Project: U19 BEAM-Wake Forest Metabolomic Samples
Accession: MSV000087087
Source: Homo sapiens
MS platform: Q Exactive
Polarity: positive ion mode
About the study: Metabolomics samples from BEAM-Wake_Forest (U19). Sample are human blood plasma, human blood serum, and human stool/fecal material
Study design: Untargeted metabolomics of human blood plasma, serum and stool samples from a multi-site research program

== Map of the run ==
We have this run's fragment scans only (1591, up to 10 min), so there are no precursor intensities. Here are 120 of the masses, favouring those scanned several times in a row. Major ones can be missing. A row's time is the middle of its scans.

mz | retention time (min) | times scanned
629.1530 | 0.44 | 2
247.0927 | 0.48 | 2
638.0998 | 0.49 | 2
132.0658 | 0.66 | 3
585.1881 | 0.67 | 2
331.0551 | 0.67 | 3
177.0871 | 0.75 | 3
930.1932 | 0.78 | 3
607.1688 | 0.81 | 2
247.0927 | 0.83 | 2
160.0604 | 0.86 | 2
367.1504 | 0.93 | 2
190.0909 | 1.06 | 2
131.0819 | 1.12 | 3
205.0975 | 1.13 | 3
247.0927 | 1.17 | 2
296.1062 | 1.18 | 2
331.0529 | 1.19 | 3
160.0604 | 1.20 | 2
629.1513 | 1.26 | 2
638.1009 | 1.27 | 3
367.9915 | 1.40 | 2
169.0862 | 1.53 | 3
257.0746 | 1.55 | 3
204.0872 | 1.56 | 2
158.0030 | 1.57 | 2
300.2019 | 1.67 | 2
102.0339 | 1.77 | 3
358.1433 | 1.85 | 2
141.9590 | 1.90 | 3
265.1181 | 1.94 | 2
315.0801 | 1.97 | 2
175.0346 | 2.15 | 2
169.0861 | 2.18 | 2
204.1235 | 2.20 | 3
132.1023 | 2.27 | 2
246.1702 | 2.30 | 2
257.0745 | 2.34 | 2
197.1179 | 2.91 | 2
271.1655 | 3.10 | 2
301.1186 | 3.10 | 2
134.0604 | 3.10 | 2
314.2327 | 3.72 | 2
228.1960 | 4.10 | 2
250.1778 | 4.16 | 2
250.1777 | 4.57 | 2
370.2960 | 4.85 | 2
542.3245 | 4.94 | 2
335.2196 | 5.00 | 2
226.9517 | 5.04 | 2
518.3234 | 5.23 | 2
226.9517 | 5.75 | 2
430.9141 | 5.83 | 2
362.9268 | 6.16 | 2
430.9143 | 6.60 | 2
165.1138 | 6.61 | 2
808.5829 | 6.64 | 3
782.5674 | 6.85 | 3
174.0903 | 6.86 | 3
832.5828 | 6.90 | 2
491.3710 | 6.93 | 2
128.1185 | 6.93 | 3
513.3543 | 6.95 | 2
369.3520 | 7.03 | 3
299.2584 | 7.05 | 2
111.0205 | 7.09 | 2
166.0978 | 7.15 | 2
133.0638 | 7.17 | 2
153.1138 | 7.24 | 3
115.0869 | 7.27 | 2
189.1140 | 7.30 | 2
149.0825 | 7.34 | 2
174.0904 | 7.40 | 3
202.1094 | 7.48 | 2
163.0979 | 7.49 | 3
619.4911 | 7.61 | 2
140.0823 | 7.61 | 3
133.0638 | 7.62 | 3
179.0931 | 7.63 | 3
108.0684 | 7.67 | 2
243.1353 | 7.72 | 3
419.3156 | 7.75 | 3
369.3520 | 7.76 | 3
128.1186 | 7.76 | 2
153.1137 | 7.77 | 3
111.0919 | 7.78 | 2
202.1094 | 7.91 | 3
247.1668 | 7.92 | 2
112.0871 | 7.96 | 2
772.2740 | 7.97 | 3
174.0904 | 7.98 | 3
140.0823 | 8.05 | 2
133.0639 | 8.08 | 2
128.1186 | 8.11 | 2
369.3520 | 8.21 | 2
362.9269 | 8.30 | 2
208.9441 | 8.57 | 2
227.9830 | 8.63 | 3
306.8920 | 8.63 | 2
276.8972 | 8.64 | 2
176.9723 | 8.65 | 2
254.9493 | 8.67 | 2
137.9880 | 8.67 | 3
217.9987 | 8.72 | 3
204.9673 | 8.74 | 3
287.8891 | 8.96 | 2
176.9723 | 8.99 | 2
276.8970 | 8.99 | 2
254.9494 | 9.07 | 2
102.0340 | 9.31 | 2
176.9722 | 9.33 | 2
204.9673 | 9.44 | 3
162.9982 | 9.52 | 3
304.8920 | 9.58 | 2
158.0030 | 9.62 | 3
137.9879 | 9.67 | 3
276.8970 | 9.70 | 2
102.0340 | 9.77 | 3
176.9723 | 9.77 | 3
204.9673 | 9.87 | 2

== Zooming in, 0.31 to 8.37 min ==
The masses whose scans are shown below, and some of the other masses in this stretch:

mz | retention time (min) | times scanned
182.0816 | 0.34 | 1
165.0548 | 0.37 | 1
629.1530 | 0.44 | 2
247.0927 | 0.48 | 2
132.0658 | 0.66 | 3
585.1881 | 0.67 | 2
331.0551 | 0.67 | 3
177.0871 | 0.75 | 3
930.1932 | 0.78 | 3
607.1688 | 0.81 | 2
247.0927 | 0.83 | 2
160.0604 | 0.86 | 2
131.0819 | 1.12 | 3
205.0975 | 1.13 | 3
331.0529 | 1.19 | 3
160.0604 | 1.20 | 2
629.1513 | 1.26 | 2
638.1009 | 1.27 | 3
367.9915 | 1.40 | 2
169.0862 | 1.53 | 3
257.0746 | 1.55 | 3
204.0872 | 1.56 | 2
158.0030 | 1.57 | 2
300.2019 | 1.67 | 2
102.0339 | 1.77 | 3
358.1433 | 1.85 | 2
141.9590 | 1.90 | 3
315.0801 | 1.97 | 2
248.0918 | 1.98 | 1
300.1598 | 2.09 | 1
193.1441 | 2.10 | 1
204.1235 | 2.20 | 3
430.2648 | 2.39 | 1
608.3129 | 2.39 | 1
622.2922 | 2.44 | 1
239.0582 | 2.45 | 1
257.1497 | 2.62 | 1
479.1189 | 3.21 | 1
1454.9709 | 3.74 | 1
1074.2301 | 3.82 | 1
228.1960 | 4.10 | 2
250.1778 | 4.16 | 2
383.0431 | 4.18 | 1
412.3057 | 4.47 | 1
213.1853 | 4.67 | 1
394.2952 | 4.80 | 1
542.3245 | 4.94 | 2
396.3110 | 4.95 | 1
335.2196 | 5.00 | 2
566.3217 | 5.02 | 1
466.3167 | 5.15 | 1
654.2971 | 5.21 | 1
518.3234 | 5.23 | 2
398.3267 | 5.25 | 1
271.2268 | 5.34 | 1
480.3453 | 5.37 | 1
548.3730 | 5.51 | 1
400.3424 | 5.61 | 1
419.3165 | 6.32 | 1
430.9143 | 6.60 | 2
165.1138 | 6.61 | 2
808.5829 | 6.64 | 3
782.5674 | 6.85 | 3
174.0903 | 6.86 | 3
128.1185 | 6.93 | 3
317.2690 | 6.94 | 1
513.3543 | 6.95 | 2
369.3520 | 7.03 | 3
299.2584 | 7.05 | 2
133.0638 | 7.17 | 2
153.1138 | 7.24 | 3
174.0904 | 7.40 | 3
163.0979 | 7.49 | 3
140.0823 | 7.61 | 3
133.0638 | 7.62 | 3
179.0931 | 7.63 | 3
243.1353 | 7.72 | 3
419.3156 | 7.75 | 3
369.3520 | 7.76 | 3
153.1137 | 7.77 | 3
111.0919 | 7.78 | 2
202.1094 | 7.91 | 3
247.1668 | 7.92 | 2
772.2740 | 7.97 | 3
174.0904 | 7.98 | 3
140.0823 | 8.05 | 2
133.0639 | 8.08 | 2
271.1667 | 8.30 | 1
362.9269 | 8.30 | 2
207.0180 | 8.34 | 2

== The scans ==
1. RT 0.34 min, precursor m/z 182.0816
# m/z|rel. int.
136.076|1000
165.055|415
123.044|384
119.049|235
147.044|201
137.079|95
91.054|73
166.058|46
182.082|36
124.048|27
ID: Neutral formula C9H11NO3 ([M+H]+); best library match Tyrosine, SMILES NC(Cc1ccc(O)cc1)C(=O)O. Class: Organic acids and derivatives / Carboxylic acids and derivatives.
Annotated peaks:
  91.054 C7H7+ loss of C2H5NO3
  119.049 C8H7O+ loss of CH5NO2
  123.044 C7H7O2+ loss of C2H5NO
  136.076 C8H10NO+ loss of CH2O2
  147.044 C9H7O2+ loss of H2O + NH3
  165.055 C9H9O3+ loss of NH3
  182.082 precursor

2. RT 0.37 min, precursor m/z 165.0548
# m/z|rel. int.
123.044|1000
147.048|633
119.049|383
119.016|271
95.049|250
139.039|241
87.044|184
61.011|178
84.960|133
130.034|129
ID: Comes out with scan 1, and together they fit one molecule, C9H11NO3, as [M+H]+ there and [M+H-NH3]+ here. So this ion is probably C9H9O3+.
Annotated peaks:
  95.049 C6H7O+ loss of C3H2O2
  119.049 C8H7O+ loss of CH2O2
  123.044 C7H7O2+ loss of C2H2O
  139.039 C7H7O3+ loss of C2H2

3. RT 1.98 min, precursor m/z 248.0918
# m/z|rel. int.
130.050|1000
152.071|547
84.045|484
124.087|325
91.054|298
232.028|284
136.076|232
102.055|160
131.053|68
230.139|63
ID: [M+H-H2O]+ of C13H15NO5, probably N-Phenylacetylglutamic acid, O=C(O)CCC(NC(=O)Cc1ccccc1)C(=O)O. (p = 0.78). Likely class: Carboxylic acids and derivatives.
Chance of each structure:
  N-Phenylacetylglutamic acid, O=C(O)CCC(NC(=O)Cc1ccccc1)C(=O)O as [M+H-H2O]+, p=78%
  5-oxo-1-(2-phenylacetyl)pyrrolidine-2-carboxylic acid, O=C(O)C1CCC(=O)N1C(=O)Cc1ccccc1 as [M+H]+, p=6%
  not listed, p=16%
Annotated peaks:
  84.045 C4H6NO+ loss of C9H8O3
  91.054 C7H7+ benzyl/tropylium
  102.055 C4H8NO2+ loss of C9H6O2
  130.050 C5H8NO3+ loss of C8H6O
  136.076 C8H10NO+ (piece *NC(=O)Cc1ccccc1)
  152.071 C8H10NO2+ loss of C5H4O2

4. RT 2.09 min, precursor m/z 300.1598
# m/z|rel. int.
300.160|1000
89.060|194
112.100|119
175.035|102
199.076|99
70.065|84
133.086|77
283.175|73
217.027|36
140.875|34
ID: Likely formula C18H21NO3 ([M+H]+, ion C18H22NO3+). (p = 0.71).
Annotated peaks:
  70.065 C4H8N+
  199.076 C13H11O2+ loss of C5H11NO
  300.160 precursor

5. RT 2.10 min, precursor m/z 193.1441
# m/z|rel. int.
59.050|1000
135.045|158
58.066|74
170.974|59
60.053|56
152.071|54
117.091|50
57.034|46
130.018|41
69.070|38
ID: Likely formula C9H20O4 ([M+H]+, ion C9H21O4+). (p = 0.97). Likely class: Organooxygen compounds.
Chance of each structure for C9H20O4 [M+H]+:
  2-[2-(2-hydroxypropoxy)propoxy]propan-1-ol, CC(O)COC(C)COC(C)CO, p=34%
  3-[3-(3-hydroxypropoxy)propoxy]propan-1-ol, OCCCOCCCOCCCO, p=28%
  1-[2-(2-hydroxypropoxy)propoxy]propan-2-ol, CC(O)COCC(C)OCC(C)O, p=5%
  not listed, p=33%
Annotated peaks:
  57.034 C3H5O+
  59.050 C3H7O+ loss of C6H14O3
  117.091 C6H13O2+ loss of C3H8O2

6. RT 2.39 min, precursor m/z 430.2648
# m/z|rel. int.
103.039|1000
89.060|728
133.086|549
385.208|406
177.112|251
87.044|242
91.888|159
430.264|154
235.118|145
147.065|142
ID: Likely formula C18H36O10 ([M+NH4]+, ion C18H40NO10+). (p = 0.91).
Chance of each structure for C18H36O10 [M+NH4]+:
  CCOC(=O)COCCOCCOCCOCCOCCOCCOCCO, p=35%
  COC(=O)CCOCCOCCOCCOCCOCCOCCOCCO, p=13%
  not listed, p=52%
Annotated peaks:
  87.044 C4H7O2+
  89.060 C4H9O2+
  103.039 C4H7O3+
  133.086 C6H13O3+
  147.065 C6H11O4+
  177.112 C8H17O4+
  235.118 C10H19O6+
  385.208 C16H33O10+ loss of C2H7N
  430.264 precursor

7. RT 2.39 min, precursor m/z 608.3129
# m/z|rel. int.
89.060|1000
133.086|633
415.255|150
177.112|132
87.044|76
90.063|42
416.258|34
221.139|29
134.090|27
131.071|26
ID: Likely formula C24H46O16 ([M+NH4]+, ion C24H50NO16+). (p = 0.95). Likely class: Organooxygen compounds.
Chance of each structure for C24H46O16 [M+NH4]+:
  O=C(O)C1OC(OCCOCCOCCOCCOCCOCCOCCOCCOCCO)C(O)C(O)C1O (in silico), p=12%
  not listed, p=88%
Annotated peaks:
  87.044 C4H7O2+
  89.060 C4H9O2+
  133.086 C6H13O3+
  177.112 C8H17O4+
  415.255 C18H39O10+ loss of C6H11NO6

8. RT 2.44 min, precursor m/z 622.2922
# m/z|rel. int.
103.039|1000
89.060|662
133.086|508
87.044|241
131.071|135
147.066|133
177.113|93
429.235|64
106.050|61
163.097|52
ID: Likely formula C24H44O17 ([M+NH4]+, ion C24H48NO17+). (p = 0.96). Likely class: Organooxygen compounds.
Chance of each structure for C24H44O17 [M+NH4]+:
  O=C(COCCOCCOCCOCCOCCOCCOCCOCCO)OC1OC(C(=O)O)C(O)C(O)C1O (in silico), p=14%
  not listed, p=86%
Annotated peaks:
  87.044 C4H7O2+
  89.060 C4H9O2+
  103.039 C4H7O3+
  131.071 C6H11O3+
  133.086 C6H13O3+
  147.066 C6H11O4+
  163.097 C7H15O4+
  177.113 C8H17O4+
  429.235 C18H37O11+ loss of C6H11NO6

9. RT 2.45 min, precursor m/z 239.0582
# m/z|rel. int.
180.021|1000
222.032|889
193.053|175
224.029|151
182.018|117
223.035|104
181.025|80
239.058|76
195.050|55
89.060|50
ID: Likely formula C11H11ClN2O2 ([M+H]+, ion C11H12ClN2O2+). (p = 0.99).
Chance of each structure for C11H11ClN2O2 [M+H]+:
  NC(Cc1c[nH]c2cc(Cl)ccc12)C(=O)O, p=27%
  NC(Cc1c[nH]c2c(Cl)cccc12)C(=O)O, p=10%
  2-amino-3-(4-chloro-1H-indol-3-yl)propanoic acid, NC(Cc1c[nH]c2cccc(Cl)c12)C(=O)O, p=6%
  5-chloro-dl-tryptophan, NC(Cc1c[nH]c2ccc(Cl)cc12)C(=O)O, p=5%
  not listed, p=52%
Annotated peaks:
  180.021 C9H7ClNO+ loss of C2H5NO
  193.053 C10H10ClN2+ loss of CH2O2
  222.032 C11H9ClNO2+ loss of NH3
  239.058 precursor

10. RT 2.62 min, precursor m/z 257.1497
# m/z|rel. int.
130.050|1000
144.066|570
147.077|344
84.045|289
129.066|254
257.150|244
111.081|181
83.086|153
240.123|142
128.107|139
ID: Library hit: O=C(C=CCCCC)NC(CCC(N)=O)C(=O)O; C12H20N2O4; [M+H]+.
Annotated peaks:
  83.086 C6H11+ (piece *C=CCCCC)
  84.045 C4H6NO+ loss of C8H15NO3
  111.081 C7H11O+ (piece *C(=O)C=CCCCC)
  128.107 C7H14NO+ (piece *NC(=O)C=CCCCC)
  129.066 C5H9N2O2+ loss of C7H12O2
  130.050 C5H8NO3+ (piece *C(CCC(N)=O)C(=O)O)
  147.077 C5H11N2O3+ (piece *NC(CCC(N)=O)C(=O)O)
  240.123 C12H18NO4+ loss of NH3
  257.150 precursor

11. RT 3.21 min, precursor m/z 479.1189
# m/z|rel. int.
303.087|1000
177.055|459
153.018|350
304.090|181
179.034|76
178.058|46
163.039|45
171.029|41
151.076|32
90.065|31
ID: Ion formula C22H23O12+; adduct and structure open. (p = 1.00). Likely class: Flavonoids.
Annotated peaks:
  153.018 C7H5O4+
  163.039 C9H7O3+
  171.029 C7H7O5+
  177.055 C10H9O3+
  179.034 C9H7O4+
  303.087 C16H15O6+ loss of C6H8O6

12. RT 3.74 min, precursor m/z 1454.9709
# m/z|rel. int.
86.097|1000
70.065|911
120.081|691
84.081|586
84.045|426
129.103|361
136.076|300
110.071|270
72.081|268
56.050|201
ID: Low-mass fragments fit 136.076 C8H10NO+, 129.103 C6H13N2O+, 120.081 C8H10N+, 110.071 C5H8N3+, 86.097 C5H12N+, 84.081 C5H10N+, 84.045 C4H6NO+, 72.081 C4H10N+, 70.065 C4H8N+, 56.050 C3H6N+.

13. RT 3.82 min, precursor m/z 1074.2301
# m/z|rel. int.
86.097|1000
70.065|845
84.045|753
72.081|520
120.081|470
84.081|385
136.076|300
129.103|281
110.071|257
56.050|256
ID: Low-mass fragments fit 136.076 C8H10NO+, 129.103 C6H13N2O+, 120.081 C8H10N+, 110.071 C5H8N3+, 86.097 C5H12N+, 84.081 C5H10N+, 84.045 C4H6NO+, 72.081 C4H10N+, 70.065 C4H8N+, 56.050 C3H6N+.

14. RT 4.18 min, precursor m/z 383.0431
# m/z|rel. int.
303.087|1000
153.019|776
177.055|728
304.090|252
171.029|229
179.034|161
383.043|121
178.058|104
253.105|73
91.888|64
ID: Likely formula C16H14O9S ([M+H]+, ion C16H15O9S+). (p = 0.98).
Chance of each structure for C16H14O9S [M+H]+:
  hesperetin 3'-O-sulfate, COc1ccc(C2CC(=O)c3c(O)cc(O)cc3O2)cc1OS(=O)(=O)O, p=4%
  Hesperetin 5-sulfate, COc1ccc(C2CC(=O)c3c(cc(O)cc3OS(=O)(=O)O)O2)cc1O, p=3%
  COc1ccc(C=CC(=O)c2c(O)cc(O)cc2O)cc1OS(=O)(=O)O, p=3%
  not listed, p=90%
Annotated peaks:
  153.019 C7H5O4+
  171.029 C7H7O5+
  177.055 C10H9O3+
  179.034 C9H7O4+
  303.087 C16H15O6+ loss of SO3
  383.043 precursor

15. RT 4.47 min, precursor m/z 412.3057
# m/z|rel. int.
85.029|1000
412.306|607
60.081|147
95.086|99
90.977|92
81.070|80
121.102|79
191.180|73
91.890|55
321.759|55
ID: CAR 16:2;O, C23H41NO5, [M+H]+; acylcarnitine by its class-specific fragments.
Annotated peaks:
  60.081 C3H10N+
  81.070 C6H9+
  85.029 C4H5O2+
  95.086 C7H11+
  121.102 C9H13+
  191.180 C14H23+
  412.306 precursor

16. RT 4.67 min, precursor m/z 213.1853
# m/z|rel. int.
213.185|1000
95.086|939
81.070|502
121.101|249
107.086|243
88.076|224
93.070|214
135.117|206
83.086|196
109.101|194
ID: Likely formula C13H24O2 ([M+H]+, ion C13H25O2+). (p = 0.97).
Annotated peaks:
  81.070 C6H9+ loss of C7H16O2
  83.086 C6H11+ loss of C7H14O2
  93.070 C7H9+
  95.086 C7H11+ loss of C6H14O2
  107.086 C8H11+
  109.101 C8H13+ loss of C5H12O2
  135.117 C10H15+
  213.185 precursor

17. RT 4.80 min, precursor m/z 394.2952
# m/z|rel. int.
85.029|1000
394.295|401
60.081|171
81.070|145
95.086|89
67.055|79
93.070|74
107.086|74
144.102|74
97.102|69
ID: Ion formula C23H40NO4+; adduct and structure open. (p = 1.00). Likely class: Fatty Acyls.
Annotated peaks:
  60.081 C3H10N+
  67.055 C5H7+
  81.070 C6H9+
  85.029 C4H5O2+
  93.070 C7H9+
  95.086 C7H11+
  97.102 C7H13+
  107.086 C8H11+
  144.102 C7H14NO2+
  394.295 precursor

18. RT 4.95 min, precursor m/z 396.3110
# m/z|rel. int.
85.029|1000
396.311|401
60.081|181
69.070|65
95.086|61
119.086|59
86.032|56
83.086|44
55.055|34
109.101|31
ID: Ion formula C23H42NO4+; adduct and structure open. (p = 1.00). Likely class: Fatty Acyls.
Annotated peaks:
  60.081 C3H10N+
  69.070 C5H9+
  83.086 C6H11+
  85.029 C4H5O2+
  95.086 C7H11+
  119.086 C9H11+
  396.311 precursor

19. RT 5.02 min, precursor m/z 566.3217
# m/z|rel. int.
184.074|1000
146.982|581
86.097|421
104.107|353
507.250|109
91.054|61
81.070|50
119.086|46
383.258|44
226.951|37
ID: Ion formula C28H50NNaO7P+; adduct and structure open. (p = 0.95). Likely class: Glycerophospholipids.
Annotated peaks:
  81.070 C6H9+
  86.097 C5H12N+
  91.054 C7H7+
  104.107 C5H14NO+
  119.086 C9H11+
  146.982 C2H5NaO4P+
  507.250 C25H41NaO7P+ loss of C3H9N

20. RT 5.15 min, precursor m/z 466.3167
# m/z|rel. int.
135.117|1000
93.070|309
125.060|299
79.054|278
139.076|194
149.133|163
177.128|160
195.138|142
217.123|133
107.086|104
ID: Ion formula C26H44NO6+; adduct and structure open. (p = 0.91).
Annotated peaks:
  79.054 C6H7+
  93.070 C7H9+
  107.086 C8H11+
  125.060 C7H9O2+
  135.117 C10H15+
  139.076 C8H11O2+
  149.133 C11H17+
  177.128 C12H17O+
  195.138 C12H19O2+
  217.123 C14H17O2+

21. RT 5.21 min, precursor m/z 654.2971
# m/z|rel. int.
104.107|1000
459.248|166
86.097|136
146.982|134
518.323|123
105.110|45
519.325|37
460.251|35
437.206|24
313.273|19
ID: Low-mass fragments fit 104.107 C5H14NO+, 86.097 C5H12N+.

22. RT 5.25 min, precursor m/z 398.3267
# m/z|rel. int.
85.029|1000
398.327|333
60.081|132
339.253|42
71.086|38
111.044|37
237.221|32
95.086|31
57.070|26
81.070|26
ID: Level 3: CAR 16:1 | C23H43NO4 | [M+H]+.
Annotated peaks:
  60.081 C3H10N+
  85.029 C4H5O2+
  339.253 C20H35O4+ loss of C3H9N
  398.327 precursor

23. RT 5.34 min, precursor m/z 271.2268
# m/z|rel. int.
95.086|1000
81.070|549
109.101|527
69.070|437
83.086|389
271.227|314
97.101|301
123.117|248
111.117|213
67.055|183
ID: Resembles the [M+H]+ spectrum of 8-hydroxy-8-(3-octyloxiran-2-yl)octanoic acid (CCCCCCCCC1OC1C(O)CCCCCCC(=O)O, m/z 315.2530); the precursor differs by -C2H4O. Ion C16H31O3+, neutral C16H30O3. Treat the relationship as a lead only.
Annotated peaks:
  67.055 C5H7+
  69.070 C5H9+
  81.070 C6H9+ loss of C10H22O3
  83.086 C6H11+ loss of C10H20O3
  95.086 C7H11+ loss of C9H20O3
  97.101 C7H13+ loss of C9H18O3
  109.101 C8H13+ loss of C8H18O3
  111.117 C8H15+ loss of C8H16O3
  123.117 C9H15+ loss of C7H16O3
  271.227 precursor

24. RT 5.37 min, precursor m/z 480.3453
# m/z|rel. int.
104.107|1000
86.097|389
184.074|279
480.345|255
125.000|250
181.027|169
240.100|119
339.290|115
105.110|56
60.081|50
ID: Likely formula C24H50NO6P ([M+H]+, ion C24H51NO6P+). (p = 0.95). Likely class: Glycerophospholipids.
Annotated peaks:
  60.081 C3H10N+
  86.097 C5H12N+
  104.107 C5H14NO+
  125.000 C2H6O4P+
  181.027 C5H10O5P+
  184.074 C5H15NO4P+
  240.100 C8H19NO5P+
  339.290 C21H39O3+
  480.345 precursor

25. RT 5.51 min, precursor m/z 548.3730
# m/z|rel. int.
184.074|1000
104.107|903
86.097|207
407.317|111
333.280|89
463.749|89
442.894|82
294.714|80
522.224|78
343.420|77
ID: [M+H]+ of LPC 20:2, C28H54NO7P (rule-based lipid annotation).
Annotated peaks:
  86.097 C5H12N+
  104.107 C5H14NO+
  184.074 C5H15NO4P+
  333.280 C22H37O2+
  407.317 C25H43O4+

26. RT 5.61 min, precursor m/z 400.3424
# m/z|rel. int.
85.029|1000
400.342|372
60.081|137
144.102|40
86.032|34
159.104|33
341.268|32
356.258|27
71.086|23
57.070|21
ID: Ion formula C23H46NO4+; adduct and structure open. (p = 1.00). Likely class: Fatty Acyls.
Annotated peaks:
  60.081 C3H10N+
  85.029 C4H5O2+
  400.342 precursor

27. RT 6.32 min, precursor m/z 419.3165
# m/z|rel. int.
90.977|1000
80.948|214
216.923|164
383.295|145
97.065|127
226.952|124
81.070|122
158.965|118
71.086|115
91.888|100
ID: Ion formula C26H43O4+; adduct and structure open. A better scan would help confirm this. Much of the strong signal is not assigned to this ion.

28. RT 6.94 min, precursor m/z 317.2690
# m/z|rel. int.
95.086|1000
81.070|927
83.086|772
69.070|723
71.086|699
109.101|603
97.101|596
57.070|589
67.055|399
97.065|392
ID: Ion formula C18H37O4+; adduct and structure open. (p = 1.00). Likely class: Fatty Acyls.
Annotated peaks:
  57.070 C4H9+
  67.055 C5H7+
  69.070 C5H9+
  71.086 C5H11+
  81.070 C6H9+
  83.086 C6H11+
  95.086 C7H11+
  97.065 C6H9O+
  97.101 C7H13+
  109.101 C8H13+

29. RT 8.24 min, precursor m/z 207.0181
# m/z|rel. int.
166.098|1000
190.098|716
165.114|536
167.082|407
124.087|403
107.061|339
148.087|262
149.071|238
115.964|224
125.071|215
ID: Likely inorganic or metal-containing ion. A better scan would help confirm this. (p = 0.78)

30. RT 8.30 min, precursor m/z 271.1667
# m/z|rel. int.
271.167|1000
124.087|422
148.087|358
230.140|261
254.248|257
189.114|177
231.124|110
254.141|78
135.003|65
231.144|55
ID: Ion formula C14H19N6+; adduct and structure open. This ion alone may not settle the call. (p = 0.97).
Annotated peaks:
  124.087 C6H10N3+ loss of C8H9N3
  148.087 C8H10N3+ loss of C6H9N3
  189.114 C10H13N4+ loss of C4H6N2
  230.140 C12H16N5+ loss of C2H3N
  254.141 C14H16N5+ loss of NH3
  271.167 precursor

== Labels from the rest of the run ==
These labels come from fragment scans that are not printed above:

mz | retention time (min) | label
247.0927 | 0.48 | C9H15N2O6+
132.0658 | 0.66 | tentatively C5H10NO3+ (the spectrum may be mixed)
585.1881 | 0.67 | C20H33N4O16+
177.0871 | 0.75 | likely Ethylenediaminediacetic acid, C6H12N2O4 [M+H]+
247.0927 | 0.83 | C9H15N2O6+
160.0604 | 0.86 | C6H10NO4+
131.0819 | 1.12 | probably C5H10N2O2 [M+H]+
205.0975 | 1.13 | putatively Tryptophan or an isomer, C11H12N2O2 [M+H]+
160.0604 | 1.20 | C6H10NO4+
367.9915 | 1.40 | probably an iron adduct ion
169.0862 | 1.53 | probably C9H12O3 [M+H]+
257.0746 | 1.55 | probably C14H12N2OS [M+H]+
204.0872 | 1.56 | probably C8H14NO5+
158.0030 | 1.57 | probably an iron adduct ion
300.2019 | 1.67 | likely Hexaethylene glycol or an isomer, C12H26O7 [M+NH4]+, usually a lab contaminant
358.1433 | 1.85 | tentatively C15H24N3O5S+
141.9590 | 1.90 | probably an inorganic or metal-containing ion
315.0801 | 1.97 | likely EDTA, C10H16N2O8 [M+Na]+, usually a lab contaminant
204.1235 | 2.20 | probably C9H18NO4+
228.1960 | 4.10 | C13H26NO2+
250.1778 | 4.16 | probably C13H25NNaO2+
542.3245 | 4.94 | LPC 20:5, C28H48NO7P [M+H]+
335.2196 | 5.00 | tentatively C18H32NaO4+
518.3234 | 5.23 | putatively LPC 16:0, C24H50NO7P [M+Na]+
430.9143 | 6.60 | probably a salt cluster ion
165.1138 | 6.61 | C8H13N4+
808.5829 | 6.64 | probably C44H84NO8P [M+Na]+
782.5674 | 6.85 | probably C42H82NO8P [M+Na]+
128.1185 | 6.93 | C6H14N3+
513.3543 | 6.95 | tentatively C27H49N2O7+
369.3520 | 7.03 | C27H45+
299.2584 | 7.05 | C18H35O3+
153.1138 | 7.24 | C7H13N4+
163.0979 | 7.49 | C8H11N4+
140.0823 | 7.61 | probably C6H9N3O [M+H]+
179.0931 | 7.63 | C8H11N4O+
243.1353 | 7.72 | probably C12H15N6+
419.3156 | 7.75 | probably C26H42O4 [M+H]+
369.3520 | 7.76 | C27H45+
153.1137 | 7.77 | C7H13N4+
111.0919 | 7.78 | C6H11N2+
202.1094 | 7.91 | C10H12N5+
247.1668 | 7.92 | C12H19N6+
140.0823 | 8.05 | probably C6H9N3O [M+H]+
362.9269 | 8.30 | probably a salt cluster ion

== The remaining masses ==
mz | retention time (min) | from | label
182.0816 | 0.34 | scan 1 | putatively Tyrosine, C9H11NO3 [M+H]+
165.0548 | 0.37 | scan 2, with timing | probably [M+H-NH3]+ of the molecule that gives 182.0816 (putatively Tyrosine)
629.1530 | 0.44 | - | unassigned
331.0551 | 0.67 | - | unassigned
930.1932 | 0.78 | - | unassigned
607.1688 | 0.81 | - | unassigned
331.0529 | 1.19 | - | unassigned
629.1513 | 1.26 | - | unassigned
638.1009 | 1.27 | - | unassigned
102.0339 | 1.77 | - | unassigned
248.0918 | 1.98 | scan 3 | likely N-Phenylacetylglutamic acid, C13H15NO5 [M+H-H2O]+
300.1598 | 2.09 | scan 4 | probably C18H21NO3 [M+H]+
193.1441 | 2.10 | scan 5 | probably C9H20O4 [M+H]+
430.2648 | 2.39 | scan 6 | probably C18H36O10 [M+NH4]+
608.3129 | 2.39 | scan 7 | probably C24H46O16 [M+NH4]+
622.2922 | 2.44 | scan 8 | probably C24H44O17 [M+NH4]+
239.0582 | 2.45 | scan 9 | probably C11H11ClN2O2 [M+H]+
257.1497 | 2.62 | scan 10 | putatively CCCCC=CC(=O)NC(CCC(N)=O)C(=O)O, C12H20N2O4 [M+H]+
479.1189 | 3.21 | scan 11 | C22H23O12+
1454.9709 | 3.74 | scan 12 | unassigned
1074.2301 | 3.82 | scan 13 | unassigned
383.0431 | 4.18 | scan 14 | probably C16H14O9S [M+H]+
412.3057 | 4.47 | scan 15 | CAR 16:2;O, C23H41NO5 [M+H]+
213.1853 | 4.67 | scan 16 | probably C13H24O2 [M+H]+
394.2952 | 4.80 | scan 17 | C23H40NO4+
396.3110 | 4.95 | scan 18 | C23H42NO4+
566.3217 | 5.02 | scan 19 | C28H50NNaO7P+
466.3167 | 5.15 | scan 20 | C26H44NO6+
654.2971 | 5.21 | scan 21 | unassigned
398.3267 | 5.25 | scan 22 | CAR 16:1, C23H43NO4 [M+H]+
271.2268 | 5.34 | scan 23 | probably C16H30O3 [M+H]+
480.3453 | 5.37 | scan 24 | probably C24H50NO6P [M+H]+
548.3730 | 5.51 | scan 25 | LPC 20:2, C28H54NO7P [M+H]+
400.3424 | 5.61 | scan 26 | C23H46NO4+
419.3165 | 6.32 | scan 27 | probably C26H43O4+ (the spectrum may be mixed)
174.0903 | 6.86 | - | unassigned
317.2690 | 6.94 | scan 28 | C18H37O4+
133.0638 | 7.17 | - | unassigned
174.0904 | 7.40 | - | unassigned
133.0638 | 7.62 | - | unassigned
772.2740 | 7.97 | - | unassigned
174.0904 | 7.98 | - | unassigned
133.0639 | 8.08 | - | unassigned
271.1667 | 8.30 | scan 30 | probably C14H19N6+
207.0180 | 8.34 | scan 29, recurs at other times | probably an inorganic or metal-containing ion (perhaps background, or a peak's tail)

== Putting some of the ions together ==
- At 0.34 min, 2 masses probably come from one molecule, putatively Tyrosine (C9H11NO3): 182.0816 [M+H]+ and 165.0548 [M+H-NH3]+.